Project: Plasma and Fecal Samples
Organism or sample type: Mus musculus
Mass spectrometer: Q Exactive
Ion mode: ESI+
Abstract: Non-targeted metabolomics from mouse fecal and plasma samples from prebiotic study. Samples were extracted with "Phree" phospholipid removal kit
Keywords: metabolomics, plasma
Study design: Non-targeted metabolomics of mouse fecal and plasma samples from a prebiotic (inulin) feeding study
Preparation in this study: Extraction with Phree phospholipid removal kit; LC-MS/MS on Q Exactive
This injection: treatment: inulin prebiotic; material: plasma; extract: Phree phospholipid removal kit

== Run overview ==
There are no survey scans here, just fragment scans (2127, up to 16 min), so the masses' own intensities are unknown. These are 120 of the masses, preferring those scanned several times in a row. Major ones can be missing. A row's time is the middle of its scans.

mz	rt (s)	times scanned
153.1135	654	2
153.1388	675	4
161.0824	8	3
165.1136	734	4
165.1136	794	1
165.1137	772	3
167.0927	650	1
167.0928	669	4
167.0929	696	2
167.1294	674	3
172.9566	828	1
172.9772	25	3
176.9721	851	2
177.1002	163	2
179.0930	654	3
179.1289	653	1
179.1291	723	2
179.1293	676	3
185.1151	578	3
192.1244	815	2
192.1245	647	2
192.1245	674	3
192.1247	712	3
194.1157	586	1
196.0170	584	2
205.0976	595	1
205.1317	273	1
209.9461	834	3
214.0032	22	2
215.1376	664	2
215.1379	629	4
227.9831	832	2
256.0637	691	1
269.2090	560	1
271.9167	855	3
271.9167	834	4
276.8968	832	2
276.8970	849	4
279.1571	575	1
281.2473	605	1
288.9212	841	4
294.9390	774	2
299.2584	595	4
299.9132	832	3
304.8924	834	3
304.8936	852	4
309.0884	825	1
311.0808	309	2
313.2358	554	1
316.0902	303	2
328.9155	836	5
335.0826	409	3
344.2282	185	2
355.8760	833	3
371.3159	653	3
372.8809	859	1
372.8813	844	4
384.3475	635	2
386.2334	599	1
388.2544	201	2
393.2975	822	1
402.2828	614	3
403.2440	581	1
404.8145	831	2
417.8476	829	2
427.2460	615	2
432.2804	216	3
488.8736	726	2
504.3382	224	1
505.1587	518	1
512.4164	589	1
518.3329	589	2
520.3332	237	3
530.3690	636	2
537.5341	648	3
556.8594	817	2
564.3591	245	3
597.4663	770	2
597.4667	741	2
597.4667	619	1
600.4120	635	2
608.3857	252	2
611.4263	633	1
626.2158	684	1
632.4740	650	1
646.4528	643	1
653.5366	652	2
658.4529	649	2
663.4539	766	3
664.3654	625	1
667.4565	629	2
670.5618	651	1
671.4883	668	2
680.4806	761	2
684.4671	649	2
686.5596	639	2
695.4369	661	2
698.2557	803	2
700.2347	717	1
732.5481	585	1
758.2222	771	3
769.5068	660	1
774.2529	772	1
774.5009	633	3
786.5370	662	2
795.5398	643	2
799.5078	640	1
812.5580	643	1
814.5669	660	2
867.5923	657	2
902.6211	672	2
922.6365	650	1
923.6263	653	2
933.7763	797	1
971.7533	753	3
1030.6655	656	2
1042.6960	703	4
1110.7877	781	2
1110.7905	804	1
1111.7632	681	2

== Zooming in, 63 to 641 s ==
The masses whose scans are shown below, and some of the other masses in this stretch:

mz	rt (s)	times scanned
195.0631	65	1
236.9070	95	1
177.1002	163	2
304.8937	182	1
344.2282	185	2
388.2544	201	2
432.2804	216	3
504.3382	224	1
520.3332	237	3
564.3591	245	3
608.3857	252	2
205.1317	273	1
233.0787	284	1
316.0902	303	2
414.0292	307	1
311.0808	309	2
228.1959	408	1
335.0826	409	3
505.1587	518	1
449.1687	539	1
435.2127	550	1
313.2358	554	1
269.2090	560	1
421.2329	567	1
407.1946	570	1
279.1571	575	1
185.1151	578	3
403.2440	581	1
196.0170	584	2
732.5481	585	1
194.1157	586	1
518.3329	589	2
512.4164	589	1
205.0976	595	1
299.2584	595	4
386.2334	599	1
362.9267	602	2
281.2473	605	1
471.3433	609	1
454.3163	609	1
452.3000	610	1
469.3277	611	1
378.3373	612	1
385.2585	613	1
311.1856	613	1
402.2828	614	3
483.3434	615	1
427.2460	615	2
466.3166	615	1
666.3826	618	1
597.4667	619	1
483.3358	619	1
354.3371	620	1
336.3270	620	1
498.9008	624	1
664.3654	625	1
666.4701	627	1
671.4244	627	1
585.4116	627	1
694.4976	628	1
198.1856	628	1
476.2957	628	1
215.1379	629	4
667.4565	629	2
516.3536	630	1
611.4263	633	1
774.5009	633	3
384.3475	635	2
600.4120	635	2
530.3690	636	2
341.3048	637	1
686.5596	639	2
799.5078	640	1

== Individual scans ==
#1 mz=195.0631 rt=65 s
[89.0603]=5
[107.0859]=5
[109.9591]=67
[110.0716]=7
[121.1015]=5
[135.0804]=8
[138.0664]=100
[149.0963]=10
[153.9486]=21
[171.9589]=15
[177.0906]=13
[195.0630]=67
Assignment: Best ion formula, uncertain: C8H12NaO4+. Another ion of the same compound would help confirm this.

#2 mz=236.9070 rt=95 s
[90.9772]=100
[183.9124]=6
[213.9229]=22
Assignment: Reads as inorganic or metal-containing ion. Estimated probability 0.80.

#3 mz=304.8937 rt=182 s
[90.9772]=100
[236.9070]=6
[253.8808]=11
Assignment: Reads as inorganic or metal-containing ion. Estimated probability 0.80.

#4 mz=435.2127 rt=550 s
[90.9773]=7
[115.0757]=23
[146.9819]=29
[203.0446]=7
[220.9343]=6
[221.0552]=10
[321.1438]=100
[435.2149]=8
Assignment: Ion C18H37NaO8P+, likely [M+Na]+ of C18H37O8P; structure open.

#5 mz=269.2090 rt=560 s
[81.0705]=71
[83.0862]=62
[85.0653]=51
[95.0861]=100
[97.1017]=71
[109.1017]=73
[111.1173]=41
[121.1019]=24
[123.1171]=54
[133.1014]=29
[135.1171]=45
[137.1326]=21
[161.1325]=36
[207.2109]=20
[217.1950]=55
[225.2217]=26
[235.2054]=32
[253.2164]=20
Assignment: No annotation.

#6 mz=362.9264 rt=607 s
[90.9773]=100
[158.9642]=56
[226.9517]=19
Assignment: Reads as salt cluster ion. Estimated probability 0.94.

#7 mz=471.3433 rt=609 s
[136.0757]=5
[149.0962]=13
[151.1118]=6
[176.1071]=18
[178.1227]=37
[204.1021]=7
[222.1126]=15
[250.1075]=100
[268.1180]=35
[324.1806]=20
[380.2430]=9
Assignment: Best ion formula, uncertain: C25H47N2O6+. Another ion of the same compound would help confirm this. Estimated probability 0.66.
Annotated peaks: 136.0757 C8H10NO+ | 149.0962 C10H13O+ | 151.1118 C10H15O+ | 176.1071 C11H14NO+ | 178.1227 C11H16NO+ | 204.1021 C12H14NO2+ | 222.1126 C12H16NO3+ | 250.1075 C13H16NO4+

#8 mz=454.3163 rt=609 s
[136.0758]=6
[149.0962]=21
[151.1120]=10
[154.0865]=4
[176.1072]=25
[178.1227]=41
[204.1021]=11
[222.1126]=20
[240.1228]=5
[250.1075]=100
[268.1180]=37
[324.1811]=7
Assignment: No confident match or formula.

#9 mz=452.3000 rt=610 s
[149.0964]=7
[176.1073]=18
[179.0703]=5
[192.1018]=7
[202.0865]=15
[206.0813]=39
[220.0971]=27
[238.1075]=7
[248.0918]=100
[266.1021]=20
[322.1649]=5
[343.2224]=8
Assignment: Best ion formula, uncertain: C25H42NO6+. Another ion of the same compound would help confirm this. Estimated probability 0.72.
Annotated peaks: 149.0964 C10H13O+ | 176.1073 C11H14NO+ | 179.0703 C10H11O3+ | 192.1018 C11H14NO2+ | 202.0865 C12H12NO2+ | 206.0813 C11H12NO3+ | 220.0971 C12H14NO3+ | 238.1075 C12H16NO4+ | 248.0918 C13H14NO4+ | 322.1649 C17H24NO5+

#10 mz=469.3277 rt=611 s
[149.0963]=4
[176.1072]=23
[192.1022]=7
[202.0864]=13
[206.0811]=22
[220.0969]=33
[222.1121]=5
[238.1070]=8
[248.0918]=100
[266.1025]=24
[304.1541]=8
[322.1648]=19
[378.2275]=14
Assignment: Ion C25H45N2O6+, likely [M+NH4]+ of C25H41NO6; structure open. Estimated probability 0.82.
Annotated peaks: 149.0963 C10H13O+ | 176.1072 C11H14NO+ | 192.1022 C11H14NO2+ | 202.0864 C12H12NO2+ | 206.0811 C11H12NO3+ | 220.0969 C12H14NO3+ | 248.0918 C13H14NO4+

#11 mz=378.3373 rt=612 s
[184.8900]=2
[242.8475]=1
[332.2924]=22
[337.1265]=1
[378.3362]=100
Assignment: Best ion formula, uncertain: C24H44NO2+. Another ion of the same compound would help confirm this.

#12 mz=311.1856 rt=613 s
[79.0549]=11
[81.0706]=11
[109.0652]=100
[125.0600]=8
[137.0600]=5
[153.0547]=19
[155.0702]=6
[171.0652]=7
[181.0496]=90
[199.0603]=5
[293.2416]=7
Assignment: Ion C17H27O5+, likely [M+H]+ of C17H26O5; structure open. Estimated probability 0.90.
Ranked candidates for C17H26O5 [M+H]+: CC(C)COC(=O)C1=C(C(=O)OCC(C)C)C2(C)CCC1O2 0.11 | dibutyl 3-oxatricyclo[3.2.1.02,4]octane-6,7-dicarboxylate, CCCCOC(=O)C1C2CC(C3OC23)C1C(=O)OCCCC 0.05 | not listed 0.84
Annotated peaks: 79.0549 C6H7+ | 81.0706 C6H9+ | 109.0652 C7H9O+ | 125.0600 C7H9O2+ | 137.0600 C8H9O2+ | 153.0547 C8H9O3+ | 155.0702 C8H11O3+ | 171.0652 C8H11O4+ | 181.0496 C9H9O4+ | 199.0603 C9H11O5+

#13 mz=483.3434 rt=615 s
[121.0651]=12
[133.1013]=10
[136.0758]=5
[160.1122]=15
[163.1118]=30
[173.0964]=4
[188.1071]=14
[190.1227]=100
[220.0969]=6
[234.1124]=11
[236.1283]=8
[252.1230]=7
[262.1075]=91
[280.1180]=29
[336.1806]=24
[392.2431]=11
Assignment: Candidate ion formulas, none certain: C26H47N2O6+ 0.52. Assuming C26H47N2O6+: peaks explained: 262.1075 C14H16NO4+, 252.1230 C13H18NO4+, 236.1283 C13H18NO3+, 234.1124 C13H16NO3+, 220.0969 C12H14NO3+, 190.1227 C12H16NO+, 188.1071 C12H14NO+, 173.0964 C12H13O+, 163.1118 C11H15O+, 160.1122 C11H14N+, 136.0758 C8H10NO+, 133.1013 C10H13+, 121.0651 C8H9O+.

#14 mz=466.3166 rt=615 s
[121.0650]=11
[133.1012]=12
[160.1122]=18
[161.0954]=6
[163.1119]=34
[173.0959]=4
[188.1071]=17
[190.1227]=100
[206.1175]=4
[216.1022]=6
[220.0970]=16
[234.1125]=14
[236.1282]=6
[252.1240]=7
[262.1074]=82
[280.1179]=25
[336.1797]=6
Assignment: Not annotated.

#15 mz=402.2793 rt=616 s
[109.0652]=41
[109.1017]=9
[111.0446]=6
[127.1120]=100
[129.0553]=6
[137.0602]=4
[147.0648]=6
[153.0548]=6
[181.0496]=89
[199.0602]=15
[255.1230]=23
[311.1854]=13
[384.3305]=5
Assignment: Not annotated.

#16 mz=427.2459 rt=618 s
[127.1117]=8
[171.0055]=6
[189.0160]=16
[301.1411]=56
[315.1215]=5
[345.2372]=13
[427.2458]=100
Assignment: Ion C24H36NaO5+, likely [M+Na]+ of C24H36O5; structure open. Estimated probability 0.86. Class: Benzene and substituted derivatives.
Ranked candidates for C24H36O5 [M+Na]+: 2-O-octanoyl 1-O-octyl benzene-1,2-dicarboxylate, CCCCCCCCOC(=O)c1ccccc1C(=O)OC(=O)CCCCCCC 0.11 | CCCCC(CC)COC(=O)c1ccccc1C(=O)OCC(CC)CCC(C)=O (in silico) 0.06 | not listed 0.83
Annotated peaks: 127.1117 C8H15O+ | 189.0160 C8H6NaO4+ | 301.1411 C16H22NaO4+ | 315.1215 C16H20NaO5+ | 427.2458 C24H36NaO5+ (precursor)

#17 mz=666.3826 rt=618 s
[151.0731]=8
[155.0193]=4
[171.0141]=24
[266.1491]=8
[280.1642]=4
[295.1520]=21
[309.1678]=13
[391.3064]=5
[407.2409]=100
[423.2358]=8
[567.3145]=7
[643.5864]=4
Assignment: Candidate ion formulas, none certain: C33H57NNaO11+ 0.13.

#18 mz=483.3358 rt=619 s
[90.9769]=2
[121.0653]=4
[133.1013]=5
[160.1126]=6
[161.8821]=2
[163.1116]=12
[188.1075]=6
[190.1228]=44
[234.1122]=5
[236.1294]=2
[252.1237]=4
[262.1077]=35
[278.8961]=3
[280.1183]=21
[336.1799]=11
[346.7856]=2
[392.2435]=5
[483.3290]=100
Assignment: Unknown.

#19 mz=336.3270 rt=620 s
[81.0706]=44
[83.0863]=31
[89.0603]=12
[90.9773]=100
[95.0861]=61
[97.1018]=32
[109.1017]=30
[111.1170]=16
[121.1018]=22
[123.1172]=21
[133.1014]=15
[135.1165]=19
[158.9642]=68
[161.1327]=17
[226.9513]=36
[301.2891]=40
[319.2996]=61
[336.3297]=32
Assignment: Ion formula C22H42NO+; adduct and structure open. Estimated probability 0.97.
Annotated peaks: 81.0706 C6H9+ | 83.0863 C6H11+ | 95.0861 C7H11+ | 97.1018 C7H13+ | 109.1017 C8H13+ | 111.1170 C8H15+ | 121.1018 C9H13+ | 123.1172 C9H15+ | 133.1014 C10H13+ | 135.1165 C10H15+ | 161.1327 C12H17+ | 301.2891 C22H37+ (H2O + NH3 lost) | 319.2996 C22H39O+ (NH3 lost) | 336.3297 C22H42NO+ (precursor)

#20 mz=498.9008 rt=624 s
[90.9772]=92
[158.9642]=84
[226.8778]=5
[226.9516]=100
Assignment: Reads as salt cluster ion. Estimated probability 0.96.

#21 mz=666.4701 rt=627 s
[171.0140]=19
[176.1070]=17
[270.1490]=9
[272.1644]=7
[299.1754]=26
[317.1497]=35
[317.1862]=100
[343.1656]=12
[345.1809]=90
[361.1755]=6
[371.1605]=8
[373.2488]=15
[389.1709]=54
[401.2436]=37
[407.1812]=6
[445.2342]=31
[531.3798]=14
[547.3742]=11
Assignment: Best ion formula, uncertain: C36H64N3O8+. Estimated probability 0.63.
Annotated peaks: 176.1070 C11H14NO+ | 270.1490 C17H20NO2+ | 272.1644 C17H22NO2+ | 299.1754 C18H23N2O2+ | 317.1497 C17H21N2O4+ | 317.1862 C18H25N2O3+ | 343.1656 C19H23N2O4+ | 373.2488 C22H33N2O3+ | 531.3798 C31H51N2O5+

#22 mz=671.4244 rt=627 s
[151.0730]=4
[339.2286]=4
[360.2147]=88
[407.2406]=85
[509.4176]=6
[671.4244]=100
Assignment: Candidate ion formulas, none certain: C36H60N2NaO8+ 0.36.

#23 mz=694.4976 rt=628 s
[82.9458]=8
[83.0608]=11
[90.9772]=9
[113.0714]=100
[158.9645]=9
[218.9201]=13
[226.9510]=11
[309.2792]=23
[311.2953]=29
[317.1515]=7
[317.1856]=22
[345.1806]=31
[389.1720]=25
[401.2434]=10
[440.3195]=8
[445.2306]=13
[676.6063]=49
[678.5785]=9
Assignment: Not annotated.

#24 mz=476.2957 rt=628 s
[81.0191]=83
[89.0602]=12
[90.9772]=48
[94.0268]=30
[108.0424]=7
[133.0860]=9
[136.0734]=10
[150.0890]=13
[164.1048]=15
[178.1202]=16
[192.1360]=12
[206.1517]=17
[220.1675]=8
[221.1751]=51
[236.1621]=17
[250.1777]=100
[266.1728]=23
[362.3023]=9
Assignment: No confident match or formula.

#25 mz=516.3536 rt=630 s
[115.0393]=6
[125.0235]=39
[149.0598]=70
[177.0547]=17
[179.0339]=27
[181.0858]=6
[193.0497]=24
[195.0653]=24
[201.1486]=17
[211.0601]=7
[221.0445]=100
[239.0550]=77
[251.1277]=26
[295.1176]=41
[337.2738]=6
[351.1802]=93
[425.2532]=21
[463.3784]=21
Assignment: Ion C27H50NO8+, likely [M+NH4]+ of C27H46O8; structure open. Estimated probability 0.89.
Annotated peaks: 115.0393 C5H7O3+ | 125.0235 C6H5O3+ | 149.0598 C9H9O2+ | 177.0547 C10H9O3+ | 179.0339 C9H7O4+ | 181.0858 C10H13O3+ | 193.0497 C10H9O4+ | 195.0653 C10H11O4+ | 201.1486 C11H21O3+ | 211.0601 C10H11O5+ | 221.0445 C11H9O5+ | 239.0550 C11H11O6+ | 251.1277 C14H19O4+ | 337.2738 C21H37O3+

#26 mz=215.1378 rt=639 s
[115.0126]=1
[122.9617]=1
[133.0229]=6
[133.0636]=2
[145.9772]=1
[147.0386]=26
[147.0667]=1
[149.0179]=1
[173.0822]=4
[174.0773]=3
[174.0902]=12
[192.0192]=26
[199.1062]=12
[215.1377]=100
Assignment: Unknown.

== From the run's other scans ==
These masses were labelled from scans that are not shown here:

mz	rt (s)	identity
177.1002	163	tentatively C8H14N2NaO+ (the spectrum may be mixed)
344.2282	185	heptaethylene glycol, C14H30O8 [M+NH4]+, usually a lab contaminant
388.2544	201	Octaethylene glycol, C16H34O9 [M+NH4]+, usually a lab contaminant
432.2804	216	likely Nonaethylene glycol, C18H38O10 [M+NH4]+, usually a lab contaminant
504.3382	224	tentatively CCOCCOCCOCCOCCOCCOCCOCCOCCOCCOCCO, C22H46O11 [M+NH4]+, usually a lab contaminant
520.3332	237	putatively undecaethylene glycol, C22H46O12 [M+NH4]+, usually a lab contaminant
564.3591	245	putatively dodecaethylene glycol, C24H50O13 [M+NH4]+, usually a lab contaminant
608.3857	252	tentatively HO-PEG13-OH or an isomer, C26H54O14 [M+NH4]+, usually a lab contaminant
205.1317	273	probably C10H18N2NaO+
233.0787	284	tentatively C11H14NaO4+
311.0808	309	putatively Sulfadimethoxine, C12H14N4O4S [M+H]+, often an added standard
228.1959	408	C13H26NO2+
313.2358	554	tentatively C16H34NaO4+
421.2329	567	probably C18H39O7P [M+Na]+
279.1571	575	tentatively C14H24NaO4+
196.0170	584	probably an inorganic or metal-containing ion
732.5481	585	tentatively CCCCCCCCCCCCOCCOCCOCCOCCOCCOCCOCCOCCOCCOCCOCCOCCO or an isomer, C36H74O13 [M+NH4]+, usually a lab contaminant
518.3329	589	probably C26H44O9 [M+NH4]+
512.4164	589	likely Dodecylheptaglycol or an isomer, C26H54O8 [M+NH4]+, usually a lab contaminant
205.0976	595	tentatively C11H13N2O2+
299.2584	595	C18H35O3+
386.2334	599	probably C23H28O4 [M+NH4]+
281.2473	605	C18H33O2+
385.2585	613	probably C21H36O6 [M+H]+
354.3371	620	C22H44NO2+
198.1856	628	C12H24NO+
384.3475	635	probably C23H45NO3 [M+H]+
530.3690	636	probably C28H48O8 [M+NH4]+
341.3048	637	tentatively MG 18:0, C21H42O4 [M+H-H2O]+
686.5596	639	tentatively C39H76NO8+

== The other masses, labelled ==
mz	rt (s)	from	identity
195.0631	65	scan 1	tentatively C8H12NaO4+
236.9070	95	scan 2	probably an inorganic or metal-containing ion
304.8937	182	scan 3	probably an inorganic or metal-containing ion
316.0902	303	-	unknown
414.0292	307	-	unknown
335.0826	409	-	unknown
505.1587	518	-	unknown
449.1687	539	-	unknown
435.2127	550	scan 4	probably C18H37O8P [M+Na]+
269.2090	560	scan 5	unknown
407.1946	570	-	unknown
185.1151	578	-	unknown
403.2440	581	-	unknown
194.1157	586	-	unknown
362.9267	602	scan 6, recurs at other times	probably a salt cluster ion (perhaps background, or a peak's tail)
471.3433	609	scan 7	tentatively C25H47N2O6+
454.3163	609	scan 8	unknown
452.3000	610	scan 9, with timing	probably [M+H]+ of the molecule that gives 469.3277 (C25H41NO6)
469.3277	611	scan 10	probably C25H41NO6 [M+NH4]+
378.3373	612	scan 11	tentatively C24H44NO2+
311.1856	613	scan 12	probably C17H26O5 [M+H]+
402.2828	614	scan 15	unknown
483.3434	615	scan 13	unknown
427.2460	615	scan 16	probably C24H36O5 [M+Na]+
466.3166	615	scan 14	unknown
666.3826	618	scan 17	unknown
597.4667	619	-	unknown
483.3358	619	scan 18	unknown
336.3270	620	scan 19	C22H42NO+
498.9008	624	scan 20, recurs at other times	probably a salt cluster ion (perhaps background, or a peak's tail)
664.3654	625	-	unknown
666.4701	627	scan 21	tentatively C36H64N3O8+
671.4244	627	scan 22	unknown
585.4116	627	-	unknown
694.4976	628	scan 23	unknown
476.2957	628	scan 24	unknown
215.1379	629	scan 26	unknown
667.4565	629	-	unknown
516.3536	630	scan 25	probably C27H46O8 [M+NH4]+
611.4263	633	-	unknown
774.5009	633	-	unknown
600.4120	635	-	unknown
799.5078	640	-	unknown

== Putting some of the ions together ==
- At 611 s, 2 masses probably come from one molecule, C25H41NO6: 469.3277 [M+NH4]+ and 452.3000 [M+H]+.